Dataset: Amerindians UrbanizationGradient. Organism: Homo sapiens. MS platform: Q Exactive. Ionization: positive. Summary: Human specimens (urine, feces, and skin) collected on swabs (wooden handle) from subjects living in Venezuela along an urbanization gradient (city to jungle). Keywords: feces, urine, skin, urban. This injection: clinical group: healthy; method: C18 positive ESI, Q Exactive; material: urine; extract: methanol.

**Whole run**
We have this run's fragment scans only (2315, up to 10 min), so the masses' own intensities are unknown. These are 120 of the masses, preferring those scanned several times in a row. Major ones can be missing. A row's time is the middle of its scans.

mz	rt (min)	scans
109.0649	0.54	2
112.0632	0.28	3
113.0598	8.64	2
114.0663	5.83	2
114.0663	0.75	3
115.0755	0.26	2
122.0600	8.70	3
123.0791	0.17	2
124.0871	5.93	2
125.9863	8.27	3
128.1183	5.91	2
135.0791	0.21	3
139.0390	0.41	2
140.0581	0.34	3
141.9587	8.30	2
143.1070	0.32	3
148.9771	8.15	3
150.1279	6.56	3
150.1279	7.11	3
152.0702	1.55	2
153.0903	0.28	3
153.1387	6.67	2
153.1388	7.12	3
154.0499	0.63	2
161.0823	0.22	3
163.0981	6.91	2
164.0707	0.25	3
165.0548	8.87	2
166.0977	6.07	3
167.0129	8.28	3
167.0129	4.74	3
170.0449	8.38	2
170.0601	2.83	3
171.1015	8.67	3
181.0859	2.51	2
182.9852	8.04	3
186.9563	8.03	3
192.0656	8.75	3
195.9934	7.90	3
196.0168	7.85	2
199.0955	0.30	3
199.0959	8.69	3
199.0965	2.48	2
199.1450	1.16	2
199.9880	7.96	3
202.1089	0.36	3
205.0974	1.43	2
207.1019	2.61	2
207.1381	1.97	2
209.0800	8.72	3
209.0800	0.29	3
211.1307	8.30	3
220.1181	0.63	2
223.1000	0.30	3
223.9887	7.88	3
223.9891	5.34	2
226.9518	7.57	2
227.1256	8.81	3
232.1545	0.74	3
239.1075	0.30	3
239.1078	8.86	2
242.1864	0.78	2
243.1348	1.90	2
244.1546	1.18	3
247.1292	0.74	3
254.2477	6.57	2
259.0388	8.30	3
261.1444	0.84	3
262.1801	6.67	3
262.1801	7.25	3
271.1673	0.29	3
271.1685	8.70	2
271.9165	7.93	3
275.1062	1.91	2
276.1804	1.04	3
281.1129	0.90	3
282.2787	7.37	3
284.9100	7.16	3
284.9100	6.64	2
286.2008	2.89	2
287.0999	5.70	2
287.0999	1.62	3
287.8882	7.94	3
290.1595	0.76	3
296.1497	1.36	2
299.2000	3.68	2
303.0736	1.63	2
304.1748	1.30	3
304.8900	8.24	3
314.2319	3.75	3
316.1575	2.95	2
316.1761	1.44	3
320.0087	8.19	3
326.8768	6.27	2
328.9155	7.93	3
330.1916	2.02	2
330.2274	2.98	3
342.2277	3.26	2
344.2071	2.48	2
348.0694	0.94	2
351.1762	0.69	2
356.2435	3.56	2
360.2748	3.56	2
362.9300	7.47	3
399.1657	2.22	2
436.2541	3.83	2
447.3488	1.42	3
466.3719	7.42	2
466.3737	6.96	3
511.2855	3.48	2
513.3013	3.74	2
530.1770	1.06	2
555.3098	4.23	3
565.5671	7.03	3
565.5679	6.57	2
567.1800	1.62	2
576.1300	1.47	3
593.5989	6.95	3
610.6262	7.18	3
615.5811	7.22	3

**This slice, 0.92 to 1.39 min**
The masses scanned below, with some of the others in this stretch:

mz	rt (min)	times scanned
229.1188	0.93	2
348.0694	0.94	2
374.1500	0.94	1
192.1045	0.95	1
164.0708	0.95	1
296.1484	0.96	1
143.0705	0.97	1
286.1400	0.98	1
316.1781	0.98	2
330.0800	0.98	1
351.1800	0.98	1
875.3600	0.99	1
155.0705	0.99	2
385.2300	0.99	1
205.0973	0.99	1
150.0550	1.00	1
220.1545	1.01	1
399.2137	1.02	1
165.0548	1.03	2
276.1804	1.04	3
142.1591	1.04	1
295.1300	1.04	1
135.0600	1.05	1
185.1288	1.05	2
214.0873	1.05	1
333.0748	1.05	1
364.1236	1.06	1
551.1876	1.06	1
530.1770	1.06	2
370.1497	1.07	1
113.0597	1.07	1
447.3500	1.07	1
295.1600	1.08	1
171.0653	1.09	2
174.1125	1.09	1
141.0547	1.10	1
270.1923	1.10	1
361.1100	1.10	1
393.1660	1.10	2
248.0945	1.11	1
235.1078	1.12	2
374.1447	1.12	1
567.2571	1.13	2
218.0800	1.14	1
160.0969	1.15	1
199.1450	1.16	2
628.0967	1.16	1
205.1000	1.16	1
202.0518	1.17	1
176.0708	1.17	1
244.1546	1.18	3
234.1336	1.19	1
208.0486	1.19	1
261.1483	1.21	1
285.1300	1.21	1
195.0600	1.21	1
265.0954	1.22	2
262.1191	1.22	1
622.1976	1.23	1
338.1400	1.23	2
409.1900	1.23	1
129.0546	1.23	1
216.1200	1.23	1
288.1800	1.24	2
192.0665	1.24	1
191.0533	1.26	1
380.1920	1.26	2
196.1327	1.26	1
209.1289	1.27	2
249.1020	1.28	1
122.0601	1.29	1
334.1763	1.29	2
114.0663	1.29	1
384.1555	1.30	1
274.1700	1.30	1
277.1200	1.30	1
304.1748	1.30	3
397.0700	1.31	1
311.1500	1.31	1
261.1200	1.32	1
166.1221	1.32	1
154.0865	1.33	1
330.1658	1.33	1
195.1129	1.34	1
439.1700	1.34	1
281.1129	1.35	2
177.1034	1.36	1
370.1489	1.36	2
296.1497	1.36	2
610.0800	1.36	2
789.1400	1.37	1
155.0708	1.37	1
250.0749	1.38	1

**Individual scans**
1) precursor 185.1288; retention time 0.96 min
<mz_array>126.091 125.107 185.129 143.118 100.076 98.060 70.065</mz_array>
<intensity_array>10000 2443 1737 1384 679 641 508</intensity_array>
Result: Composition C9H17N2O2+; not identified further. Confidence 1.00. Likely class: Pyrrolidines.
Peaks: 70.065 C4H8N+; 98.060 C5H8NO+; 100.076 C5H10NO+; 125.107 C7H13N2+; 126.091 C7H12NO+; 143.118 C7H15N2O+; 185.129 precursor

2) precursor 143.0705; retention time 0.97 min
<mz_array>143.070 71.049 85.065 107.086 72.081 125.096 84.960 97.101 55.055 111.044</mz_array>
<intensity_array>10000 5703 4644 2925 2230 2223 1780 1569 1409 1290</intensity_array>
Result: Tentative composition C7H11O3+. Confidence 0.54.
Peaks: 55.055 C4H7+; 71.049 C4H7O+; 85.065 C5H9O+; 111.044 C6H7O2+; 143.070 precursor

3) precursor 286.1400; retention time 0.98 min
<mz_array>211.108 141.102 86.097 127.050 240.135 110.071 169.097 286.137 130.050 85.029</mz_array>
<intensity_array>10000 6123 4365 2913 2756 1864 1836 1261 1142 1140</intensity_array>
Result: Likely formula C12H19N3O5 ([M+H]+, ion C12H20N3O5+). Confidence 0.74.
Peaks: 85.029 C4H5O2+; 86.097 C5H12N+; 110.071 C5H8N3+; 127.050 C5H7N2O2+; 130.050 C5H8NO3+; 141.102 C7H13N2O+; 169.097 C8H13N2O2+; 211.108 C10H15N2O3+; 240.135 C11H18N3O3+; 286.137 precursor

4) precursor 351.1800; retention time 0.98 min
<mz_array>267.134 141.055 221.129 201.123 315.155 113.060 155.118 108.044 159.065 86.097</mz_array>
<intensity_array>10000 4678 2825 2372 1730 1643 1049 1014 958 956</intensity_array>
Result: Tentative composition C19H27O6+. The call may need more than this one scan. Much of the strong signal is not assigned to this ion.

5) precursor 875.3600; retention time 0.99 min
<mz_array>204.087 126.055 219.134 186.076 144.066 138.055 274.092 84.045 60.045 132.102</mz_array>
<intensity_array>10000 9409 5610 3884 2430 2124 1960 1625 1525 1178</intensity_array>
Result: Tentative composition C34H59N4O22+. Confidence 0.68.
Peaks: 60.045 C2H6NO+; 84.045 C4H6NO+; 126.055 C6H8NO2+; 132.102 C6H14NO2+; 138.055 C7H8NO2+; 144.066 C6H10NO3+; 186.076 C8H12NO4+; 204.087 C8H14NO5+; 219.134 C9H19N2O4+; 274.092 C11H16NO7+

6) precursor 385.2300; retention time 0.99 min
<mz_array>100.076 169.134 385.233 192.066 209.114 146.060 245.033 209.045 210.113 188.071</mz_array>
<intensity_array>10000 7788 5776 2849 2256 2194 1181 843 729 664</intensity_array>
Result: Low-mass fragments fit 169.134 C9H17N2O+, 100.076 C5H10NO+.

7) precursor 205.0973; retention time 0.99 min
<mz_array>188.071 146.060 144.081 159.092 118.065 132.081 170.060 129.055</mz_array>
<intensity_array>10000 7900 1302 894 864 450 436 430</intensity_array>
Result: Putatively Tryptophan (C11H12N2O2, [M+H]+): NC(Cc1c[nH]c2ccccc12)C(=O)O Alternative with the same formula: O=C(O)CNCc1c[nH]c2ccccc12.
Peaks: 118.065 C8H8N+; 132.081 C9H10N+; 144.081 C10H10N+; 146.060 C9H8NO+; 159.092 C10H11N2+; 170.060 C11H8NO+; 188.071 C11H10NO2+

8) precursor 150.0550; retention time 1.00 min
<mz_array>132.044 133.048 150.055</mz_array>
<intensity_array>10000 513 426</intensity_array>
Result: Likely formula C8H7NO2 ([M+H]+, ion C8H8NO2+). Confidence 0.96.
Chance of each structure for C8H7NO2 [M+H]+: 0.35 3H-indole-2,3-diol, OC1=Nc2ccccc2C1O; 0.03 3-amino-3H-2-benzofuran-1-one, NC1OC(=O)c2ccccc21; 0.03 2-methanimidoylbenzoic acid, N=Cc1ccccc1C(=O)O; 0.59 something else
Peaks: 132.044 C8H6NO+; 150.055 precursor

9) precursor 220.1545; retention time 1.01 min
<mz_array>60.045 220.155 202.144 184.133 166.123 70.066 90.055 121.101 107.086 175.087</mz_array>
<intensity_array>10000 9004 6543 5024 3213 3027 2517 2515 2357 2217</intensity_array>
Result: Composition C10H22NO4+; not identified further. Confidence 0.99.
Peaks: 60.045 C2H6NO+; 70.066 C4H8N+; 90.055 C3H8NO2+; 107.086 C8H11+; 121.101 C9H13+; 166.123 C10H16NO+; 184.133 C10H18NO2+; 202.144 C10H20NO3+; 220.155 precursor

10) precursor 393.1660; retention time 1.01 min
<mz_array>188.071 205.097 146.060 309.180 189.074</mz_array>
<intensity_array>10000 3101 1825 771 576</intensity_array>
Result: Tentative formulas, best first: C19H25N2O7+ 0.50.

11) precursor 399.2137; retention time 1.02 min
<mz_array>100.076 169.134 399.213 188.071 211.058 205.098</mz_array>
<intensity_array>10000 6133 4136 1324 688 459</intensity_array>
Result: Low-mass fragments fit 169.134 C9H17N2O+, 100.076 C5H10NO+. Tentative formulas, best first: C19H31N2O7+ 0.41; C20H27N6O3+ 0.15.

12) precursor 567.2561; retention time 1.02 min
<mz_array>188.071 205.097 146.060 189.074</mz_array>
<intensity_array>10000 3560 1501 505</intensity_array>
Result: No annotation.

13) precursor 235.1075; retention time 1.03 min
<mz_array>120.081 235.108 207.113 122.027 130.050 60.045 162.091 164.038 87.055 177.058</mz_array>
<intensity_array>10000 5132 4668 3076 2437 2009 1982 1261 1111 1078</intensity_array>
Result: Likely formula C12H14N2O3 ([M+H]+, ion C12H15N2O3+). Confidence 0.84. Likely class: Carboxylic acids and derivatives.
Chance of each structure: 0.41 CYCLO(-PHE-SER), O=C1NC(Cc2ccccc2)C(=O)NC1CO as [M+H]+; 0.22 Ser-phe, NC(CO)C(=O)NC(Cc1ccccc1)C(=O)O as [M+H-H2O]+; 0.37 something else
Peaks: 60.045 C2H6NO+; 87.055 C3H7N2O+; 120.081 C8H10N+; 130.050 C5H8NO3+; 162.091 C10H12NO+; 207.113 C11H15N2O2+; 235.108 precursor

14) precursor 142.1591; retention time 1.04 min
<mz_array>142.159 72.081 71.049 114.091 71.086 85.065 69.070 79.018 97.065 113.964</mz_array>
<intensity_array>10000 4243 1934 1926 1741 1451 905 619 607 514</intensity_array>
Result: Tentative composition C9H20N+.

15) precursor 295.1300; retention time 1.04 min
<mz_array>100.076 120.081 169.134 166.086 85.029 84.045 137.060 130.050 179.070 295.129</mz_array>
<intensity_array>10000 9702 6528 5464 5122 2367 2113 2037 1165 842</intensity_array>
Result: Best structure, with high confidence: Glutamylphenylalanine, NC(CCC(=O)NC(Cc1ccccc1)C(=O)O)C(=O)O (C14H18N2O5, [M+H]+). Confidence 0.92. Likely class: Carboxylic acids and derivatives.
Chance of each structure for C14H18N2O5 [M+H]+: 0.92 Glutamylphenylalanine, NC(CCC(=O)NC(Cc1ccccc1)C(=O)O)C(=O)O; 0.08 something else
Peaks: 84.045 C4H6NO+; 85.029 C4H5O2+; 100.076 C5H10NO+; 120.081 C8H10N+ phenylalanine immonium; 130.050 C5H8NO3+ (*C(=O)CCC(N)C(=O)O); 137.060 C8H9O2+; 166.086 C9H12NO2+ (*NC(Cc1ccccc1)C(=O)O); 179.070 C10H11O3+; 295.129 precursor

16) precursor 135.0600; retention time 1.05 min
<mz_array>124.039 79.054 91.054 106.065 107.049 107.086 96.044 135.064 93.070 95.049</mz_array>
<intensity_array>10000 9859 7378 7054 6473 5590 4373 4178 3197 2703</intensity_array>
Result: Unassigned.

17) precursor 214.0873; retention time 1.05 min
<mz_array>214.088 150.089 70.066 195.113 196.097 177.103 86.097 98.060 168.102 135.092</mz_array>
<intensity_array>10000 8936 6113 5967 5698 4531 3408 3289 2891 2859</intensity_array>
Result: Tentative composition C8H17NNaO2S+. Another ion of the same compound would help confirm this.

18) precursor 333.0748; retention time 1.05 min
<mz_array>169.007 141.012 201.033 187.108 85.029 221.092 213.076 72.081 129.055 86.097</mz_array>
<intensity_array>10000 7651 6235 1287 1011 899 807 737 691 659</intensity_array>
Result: [M+H]+ of C12H16N2O7S, probably COC(=O)Cc1cn(C2OC(CO)C(O)C2O)c(=S)[nH]c1=O. Confidence 0.74. Likely class: Pyrimidine nucleosides.
Chance of each structure: 0.74 COC(=O)Cc1cn(C2OC(CO)C(O)C2O)c(=S)[nH]c1=O as [M+H]+; 0.04 COC(=O)CSc1[nH]c(=O)cc[n+]1C1OC(CO)C(O)C1O as [M+H]+; 0.22 something else
Peaks: 72.081 C4H10N+; 85.029 C4H5O2+; 86.097 C5H12N+; 129.055 C6H9O3+; 141.012 C5H5N2OS+; 169.007 C6H5N2O2S+; 187.108 C8H15N2O3+; 201.033 C7H9N2O3S+ (*n1cc(CC(=O)OC)c(=O)[nH]c1=S); 213.076 C10H13O5+; 221.092 C11H13N2O3+

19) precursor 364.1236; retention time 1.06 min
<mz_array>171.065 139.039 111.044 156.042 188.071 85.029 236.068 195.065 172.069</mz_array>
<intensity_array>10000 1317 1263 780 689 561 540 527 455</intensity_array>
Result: Composition C14H22NO10+; not identified further. Confidence 1.00. Likely class: Organooxygen compounds.
Peaks: 85.029 C4H5O2+; 111.044 C6H7O2+; 139.039 C7H7O3+; 171.065 C8H11O4+; 188.071 C11H10NO2+; 195.065 C10H11O4+

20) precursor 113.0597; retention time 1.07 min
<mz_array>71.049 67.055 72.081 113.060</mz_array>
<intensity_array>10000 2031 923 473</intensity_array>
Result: Composition C6H9O2+; not identified further. Possibly formed in the source. Confidence 1.00.
Peaks: 67.055 C5H7+; 71.049 C4H7O+; 113.060 precursor

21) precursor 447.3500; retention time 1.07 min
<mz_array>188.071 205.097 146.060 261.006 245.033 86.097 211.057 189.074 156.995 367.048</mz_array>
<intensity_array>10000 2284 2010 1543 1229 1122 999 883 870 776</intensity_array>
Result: Low-mass fragments fit 86.097 C5H12N+.

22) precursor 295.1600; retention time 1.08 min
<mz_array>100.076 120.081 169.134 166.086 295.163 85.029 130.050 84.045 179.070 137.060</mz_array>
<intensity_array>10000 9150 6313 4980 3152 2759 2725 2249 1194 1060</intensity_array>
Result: Low-mass fragments fit 169.134 C9H17N2O+, 130.050 C5H8NO3+, 120.081 C8H10N+, 100.076 C5H10NO+, 85.029 C4H5O2+, 84.045 C4H6NO+. Tentative formulas, best first: C10H23N4O6+ 0.10.

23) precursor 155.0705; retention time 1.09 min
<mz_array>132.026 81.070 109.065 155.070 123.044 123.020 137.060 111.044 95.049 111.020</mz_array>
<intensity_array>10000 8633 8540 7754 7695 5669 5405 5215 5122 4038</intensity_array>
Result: Precursor loses H2O to 137.060, CH4O to 123.044, CH2O2 to 109.065, C2H2O3 to 81.070. Low-mass fragments fit 123.044 C7H7O2+, 111.044 C6H7O2+, 109.065 C7H9O+, 95.049 C6H7O+, 81.070 C6H9+.

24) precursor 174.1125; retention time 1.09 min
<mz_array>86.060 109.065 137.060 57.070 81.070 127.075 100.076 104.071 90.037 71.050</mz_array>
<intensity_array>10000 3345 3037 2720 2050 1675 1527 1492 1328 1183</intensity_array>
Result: Likely formula C8H15NO3 ([M+H]+, ion C8H16NO3+). Confidence 0.97.
Peaks: 57.070 C4H9+; 71.050 C4H7O+; 81.070 C6H9+; 86.060 C4H8NO+; 100.076 C5H10NO+; 104.071 C4H10NO2+; 109.065 C7H9O+; 127.075 C7H11O2+

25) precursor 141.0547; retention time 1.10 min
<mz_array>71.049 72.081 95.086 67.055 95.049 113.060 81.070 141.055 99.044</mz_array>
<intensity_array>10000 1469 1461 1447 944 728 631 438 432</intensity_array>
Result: Likely formula C7H8O3 ([M+H]+, ion C7H9O3+). Confidence 0.75.
Peaks: 67.055 C5H7+; 71.049 C4H7O+; 95.049 C6H7O+; 99.044 C5H7O2+; 113.060 C6H9O2+; 141.055 precursor

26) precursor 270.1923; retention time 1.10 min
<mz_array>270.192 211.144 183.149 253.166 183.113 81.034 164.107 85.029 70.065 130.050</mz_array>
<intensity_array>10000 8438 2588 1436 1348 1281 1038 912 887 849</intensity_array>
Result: Likely formula C12H23N5O2 ([M+H]+, ion C12H24N5O2+). Confidence 0.75. Likely class: Carboxylic acids and derivatives.
Chance of each structure for C12H23N5O2 [M+H]+: 0.38 cyclo(L-Leu-Arg), CC(C)CC1NC(=O)C(CCCNC(=N)N)NC1=O; 0.04 CCC(C)C1NC(=O)C(CCCNC(=N)N)NC1=O (in silico); 0.58 something else
Peaks: 70.065 C4H8N+; 81.034 C5H5O+; 85.029 C4H5O2+; 164.107 C10H14NO+; 183.113 C9H15N2O2+; 183.149 C10H19N2O+; 211.144 C11H19N2O2+; 253.166 C12H21N4O2+; 270.192 precursor

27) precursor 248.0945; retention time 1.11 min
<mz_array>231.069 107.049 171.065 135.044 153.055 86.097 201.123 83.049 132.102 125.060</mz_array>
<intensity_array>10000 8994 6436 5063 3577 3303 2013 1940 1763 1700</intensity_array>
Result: Composition C10H18NO4S+; not identified further. Confidence 0.99.
Peaks: 83.049 C5H7O+; 107.049 C7H7O+; 125.060 C7H9O2+; 135.044 C8H7O2+; 153.055 C8H9O3+; 171.065 C8H11O4+; 231.069 C10H15O4S+

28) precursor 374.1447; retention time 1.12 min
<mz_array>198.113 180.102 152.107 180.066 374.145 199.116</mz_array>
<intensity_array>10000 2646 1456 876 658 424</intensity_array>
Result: Composition C16H24NO9+; not identified further. Confidence 0.95.
Peaks: 152.107 C9H14NO+; 180.066 C9H10NO3+; 180.102 C10H14NO2+; 198.113 C10H16NO3+; 374.145 precursor

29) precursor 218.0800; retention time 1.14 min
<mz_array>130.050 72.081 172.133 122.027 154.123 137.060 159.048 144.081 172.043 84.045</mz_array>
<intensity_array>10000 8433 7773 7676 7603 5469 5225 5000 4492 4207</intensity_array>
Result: Tentative composition C12H12NO3+. Another ion of the same compound would help confirm this.

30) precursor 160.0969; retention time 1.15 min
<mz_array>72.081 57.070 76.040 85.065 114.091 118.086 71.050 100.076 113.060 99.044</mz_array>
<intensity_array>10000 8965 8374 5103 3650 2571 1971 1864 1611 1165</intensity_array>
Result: Likely formula C7H13NO3 ([M+H]+, ion C7H14NO3+). Confidence 0.97. Likely class: Carboxylic acids and derivatives.
Chance of each structure for C7H13NO3 [M+H]+: 0.17 Gly-C5:0, CCCCC(=O)NCC(=O)O; 0.08 Isovalerylglycine, CC(C)CC(=O)NCC(=O)O; 0.75 something else
Peaks: 57.070 C4H9+; 71.050 C4H7O+; 72.081 C4H10N+; 76.040 C2H6NO2+; 85.065 C5H9O+; 99.044 C5H7O2+; 100.076 C5H10NO+; 113.060 C6H9O2+; 114.091 C6H12NO+; 118.086 C5H12NO2+

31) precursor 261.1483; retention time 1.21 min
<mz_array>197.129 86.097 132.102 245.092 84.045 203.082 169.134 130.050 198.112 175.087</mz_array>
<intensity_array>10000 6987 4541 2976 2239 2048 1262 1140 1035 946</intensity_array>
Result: Low-mass fragments fit 169.134 C9H17N2O+, 86.097 C5H12N+, 84.045 C4H6NO+.

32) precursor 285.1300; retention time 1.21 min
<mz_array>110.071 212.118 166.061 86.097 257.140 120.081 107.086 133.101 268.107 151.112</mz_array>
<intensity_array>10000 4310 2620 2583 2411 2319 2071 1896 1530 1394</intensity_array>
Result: Low-mass fragments fit 133.101 C10H13+, 110.071 C5H8N3+, 107.086 C8H11+.

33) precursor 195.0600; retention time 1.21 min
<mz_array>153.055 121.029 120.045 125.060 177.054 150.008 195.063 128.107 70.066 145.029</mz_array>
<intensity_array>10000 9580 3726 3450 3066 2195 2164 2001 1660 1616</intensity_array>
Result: Low-mass fragments fit 70.066 C4H8N+.

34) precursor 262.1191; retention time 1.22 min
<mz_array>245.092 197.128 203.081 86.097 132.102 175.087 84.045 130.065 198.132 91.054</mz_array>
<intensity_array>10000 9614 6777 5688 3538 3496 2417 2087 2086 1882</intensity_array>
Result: Composition C13H16N3O3+; not identified further. Confidence 0.98.
Peaks: 84.045 C4H6NO+; 86.097 C5H12N+; 91.054 C7H7+; 130.065 C9H8N+; 175.087 C10H11N2O+; 203.081 C11H11N2O2+; 245.092 C13H13N2O3+

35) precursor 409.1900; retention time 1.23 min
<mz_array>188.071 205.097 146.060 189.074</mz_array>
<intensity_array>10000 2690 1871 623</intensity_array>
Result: Tentative formulas, best first: C19H29N4O4S+ 0.39.

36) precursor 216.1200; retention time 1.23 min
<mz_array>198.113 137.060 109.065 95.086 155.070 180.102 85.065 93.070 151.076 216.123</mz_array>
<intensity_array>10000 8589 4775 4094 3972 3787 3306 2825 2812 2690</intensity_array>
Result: No confident match or formula.

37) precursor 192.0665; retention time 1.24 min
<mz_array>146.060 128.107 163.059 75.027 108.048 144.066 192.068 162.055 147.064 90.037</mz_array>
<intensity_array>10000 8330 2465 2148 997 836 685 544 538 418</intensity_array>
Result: Likely formula C10H9NO3 ([M+H]+, ion C10H10NO3+). Much of the strong signal is not assigned to this ion.

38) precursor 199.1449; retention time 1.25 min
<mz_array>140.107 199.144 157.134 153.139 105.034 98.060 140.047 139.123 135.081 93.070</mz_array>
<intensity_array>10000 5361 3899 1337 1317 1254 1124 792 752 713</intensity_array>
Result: Likely formula C10H18N2O2 ([M+H]+, ion C10H19N2O2+). Confidence 0.85.
Peaks: 93.070 C7H9+; 98.060 C5H8NO+; 105.034 C7H5O+; 135.081 C9H11O+; 139.123 C8H15N2+; 140.107 C8H14NO+; 153.139 C9H17N2+; 157.134 C8H17N2O+; 199.144 precursor

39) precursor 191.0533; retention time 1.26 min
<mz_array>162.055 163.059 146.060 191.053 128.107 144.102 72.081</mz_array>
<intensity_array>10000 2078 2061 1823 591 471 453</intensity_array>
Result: Likely formula C10H7NO3 ([M+H]+, ion C10H8NO3+). What was isolated is the M+1 isotope of that ion. Confidence 0.91.

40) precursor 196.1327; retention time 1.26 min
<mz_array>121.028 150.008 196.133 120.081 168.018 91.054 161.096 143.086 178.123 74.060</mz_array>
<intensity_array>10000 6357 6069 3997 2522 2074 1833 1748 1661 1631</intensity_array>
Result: Tentative composition C11H18NO2+.

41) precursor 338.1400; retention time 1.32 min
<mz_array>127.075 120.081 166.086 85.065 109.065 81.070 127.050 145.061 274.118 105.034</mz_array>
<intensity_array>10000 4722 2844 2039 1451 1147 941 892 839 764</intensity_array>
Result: Low-mass fragments fit 145.061 C5H9N2O3+, 127.075 C7H11O2+, 127.050 C5H7N2O2+, 120.081 C8H10N+, 109.065 C7H9O+, 85.065 C5H9O+, 81.070 C6H9+.

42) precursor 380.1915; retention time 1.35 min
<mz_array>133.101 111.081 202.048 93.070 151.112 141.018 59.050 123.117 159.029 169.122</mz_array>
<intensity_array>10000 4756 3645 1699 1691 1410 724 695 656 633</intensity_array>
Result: Low-mass fragments fit 169.122 C10H17O2+, 159.029 C6H7O5+, 151.112 C10H15O+, 133.101 C10H13+, 123.117 C9H15+, 111.081 C7H11O+, 93.070 C7H9+, 59.050 C3H7O+.

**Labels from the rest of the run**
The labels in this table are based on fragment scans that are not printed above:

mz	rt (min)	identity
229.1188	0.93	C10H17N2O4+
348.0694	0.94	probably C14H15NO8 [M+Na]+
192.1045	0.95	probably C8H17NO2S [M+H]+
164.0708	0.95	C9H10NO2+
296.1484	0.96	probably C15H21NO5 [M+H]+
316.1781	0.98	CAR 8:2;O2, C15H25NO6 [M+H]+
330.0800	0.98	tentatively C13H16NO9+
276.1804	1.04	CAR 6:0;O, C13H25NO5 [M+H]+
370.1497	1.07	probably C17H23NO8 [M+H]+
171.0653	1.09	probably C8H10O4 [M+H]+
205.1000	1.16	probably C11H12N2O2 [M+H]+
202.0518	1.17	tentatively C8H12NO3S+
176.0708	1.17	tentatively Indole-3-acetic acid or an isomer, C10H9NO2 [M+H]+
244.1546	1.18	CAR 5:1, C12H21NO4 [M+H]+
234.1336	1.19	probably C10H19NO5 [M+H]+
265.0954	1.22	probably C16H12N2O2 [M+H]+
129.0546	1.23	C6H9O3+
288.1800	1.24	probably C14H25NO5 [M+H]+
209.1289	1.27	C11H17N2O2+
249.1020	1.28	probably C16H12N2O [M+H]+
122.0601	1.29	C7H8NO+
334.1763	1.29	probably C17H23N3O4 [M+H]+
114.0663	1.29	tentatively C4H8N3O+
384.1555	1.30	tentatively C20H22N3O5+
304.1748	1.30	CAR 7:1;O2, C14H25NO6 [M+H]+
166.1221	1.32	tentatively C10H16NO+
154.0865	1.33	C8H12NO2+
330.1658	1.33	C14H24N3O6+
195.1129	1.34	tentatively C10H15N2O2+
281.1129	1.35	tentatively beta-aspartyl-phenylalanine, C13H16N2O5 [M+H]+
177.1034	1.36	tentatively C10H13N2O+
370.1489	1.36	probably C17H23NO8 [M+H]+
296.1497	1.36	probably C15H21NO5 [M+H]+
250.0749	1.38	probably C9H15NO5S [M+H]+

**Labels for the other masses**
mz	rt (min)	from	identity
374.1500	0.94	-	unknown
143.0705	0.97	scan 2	tentatively C7H11O3+
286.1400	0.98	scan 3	probably C12H19N3O5 [M+H]+
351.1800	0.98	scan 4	tentatively C19H27O6+ (the spectrum may be mixed)
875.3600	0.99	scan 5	tentatively C34H59N4O22+
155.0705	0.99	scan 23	unknown
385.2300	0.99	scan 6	unknown
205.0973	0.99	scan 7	putatively Tryptophan or an isomer, C11H12N2O2 [M+H]+
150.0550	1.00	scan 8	probably C8H7NO2 [M+H]+
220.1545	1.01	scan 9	C10H22NO4+
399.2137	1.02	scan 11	unknown
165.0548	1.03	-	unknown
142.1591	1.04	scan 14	tentatively C9H20N+
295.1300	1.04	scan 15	Glutamylphenylalanine, C14H18N2O5 [M+H]+
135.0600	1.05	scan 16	unknown
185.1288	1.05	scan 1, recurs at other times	C9H17N2O2+ (perhaps background, or a peak's tail)
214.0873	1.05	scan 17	tentatively C8H17NNaO2S+
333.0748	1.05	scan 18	likely COC(=O)Cc1cn(C2OC(CO)C(O)C2O)c(=S)[nH]c1=O, C12H16N2O7S [M+H]+
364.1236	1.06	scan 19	C14H22NO10+
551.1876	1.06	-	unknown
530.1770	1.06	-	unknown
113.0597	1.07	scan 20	C6H9O2+
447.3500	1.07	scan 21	unknown
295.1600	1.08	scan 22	unknown
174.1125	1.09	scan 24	probably C8H15NO3 [M+H]+
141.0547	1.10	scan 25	probably C7H8O3 [M+H]+
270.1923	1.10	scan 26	probably C12H23N5O2 [M+H]+
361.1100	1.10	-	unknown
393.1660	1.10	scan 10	unknown
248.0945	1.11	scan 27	C10H18NO4S+
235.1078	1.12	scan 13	probably C12H14N2O3 [M+H]+
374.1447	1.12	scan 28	C16H24NO9+
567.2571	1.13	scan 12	unknown
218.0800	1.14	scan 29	tentatively C12H12NO3+
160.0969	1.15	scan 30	probably C7H13NO3 [M+H]+
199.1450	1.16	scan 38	probably C10H18N2O2 [M+H]+
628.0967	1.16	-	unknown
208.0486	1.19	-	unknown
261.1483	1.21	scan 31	unknown
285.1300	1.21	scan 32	unknown
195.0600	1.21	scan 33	unknown
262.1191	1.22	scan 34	C13H16N3O3+
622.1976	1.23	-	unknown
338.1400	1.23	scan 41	unknown
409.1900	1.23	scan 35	unknown
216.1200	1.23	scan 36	unknown
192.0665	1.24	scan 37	probably C10H9NO3 [M+H]+ (the spectrum may be mixed)
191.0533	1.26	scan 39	perhaps an isotope peak of C10H8NO3+
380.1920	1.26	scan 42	unknown
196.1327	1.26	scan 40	tentatively C11H18NO2+
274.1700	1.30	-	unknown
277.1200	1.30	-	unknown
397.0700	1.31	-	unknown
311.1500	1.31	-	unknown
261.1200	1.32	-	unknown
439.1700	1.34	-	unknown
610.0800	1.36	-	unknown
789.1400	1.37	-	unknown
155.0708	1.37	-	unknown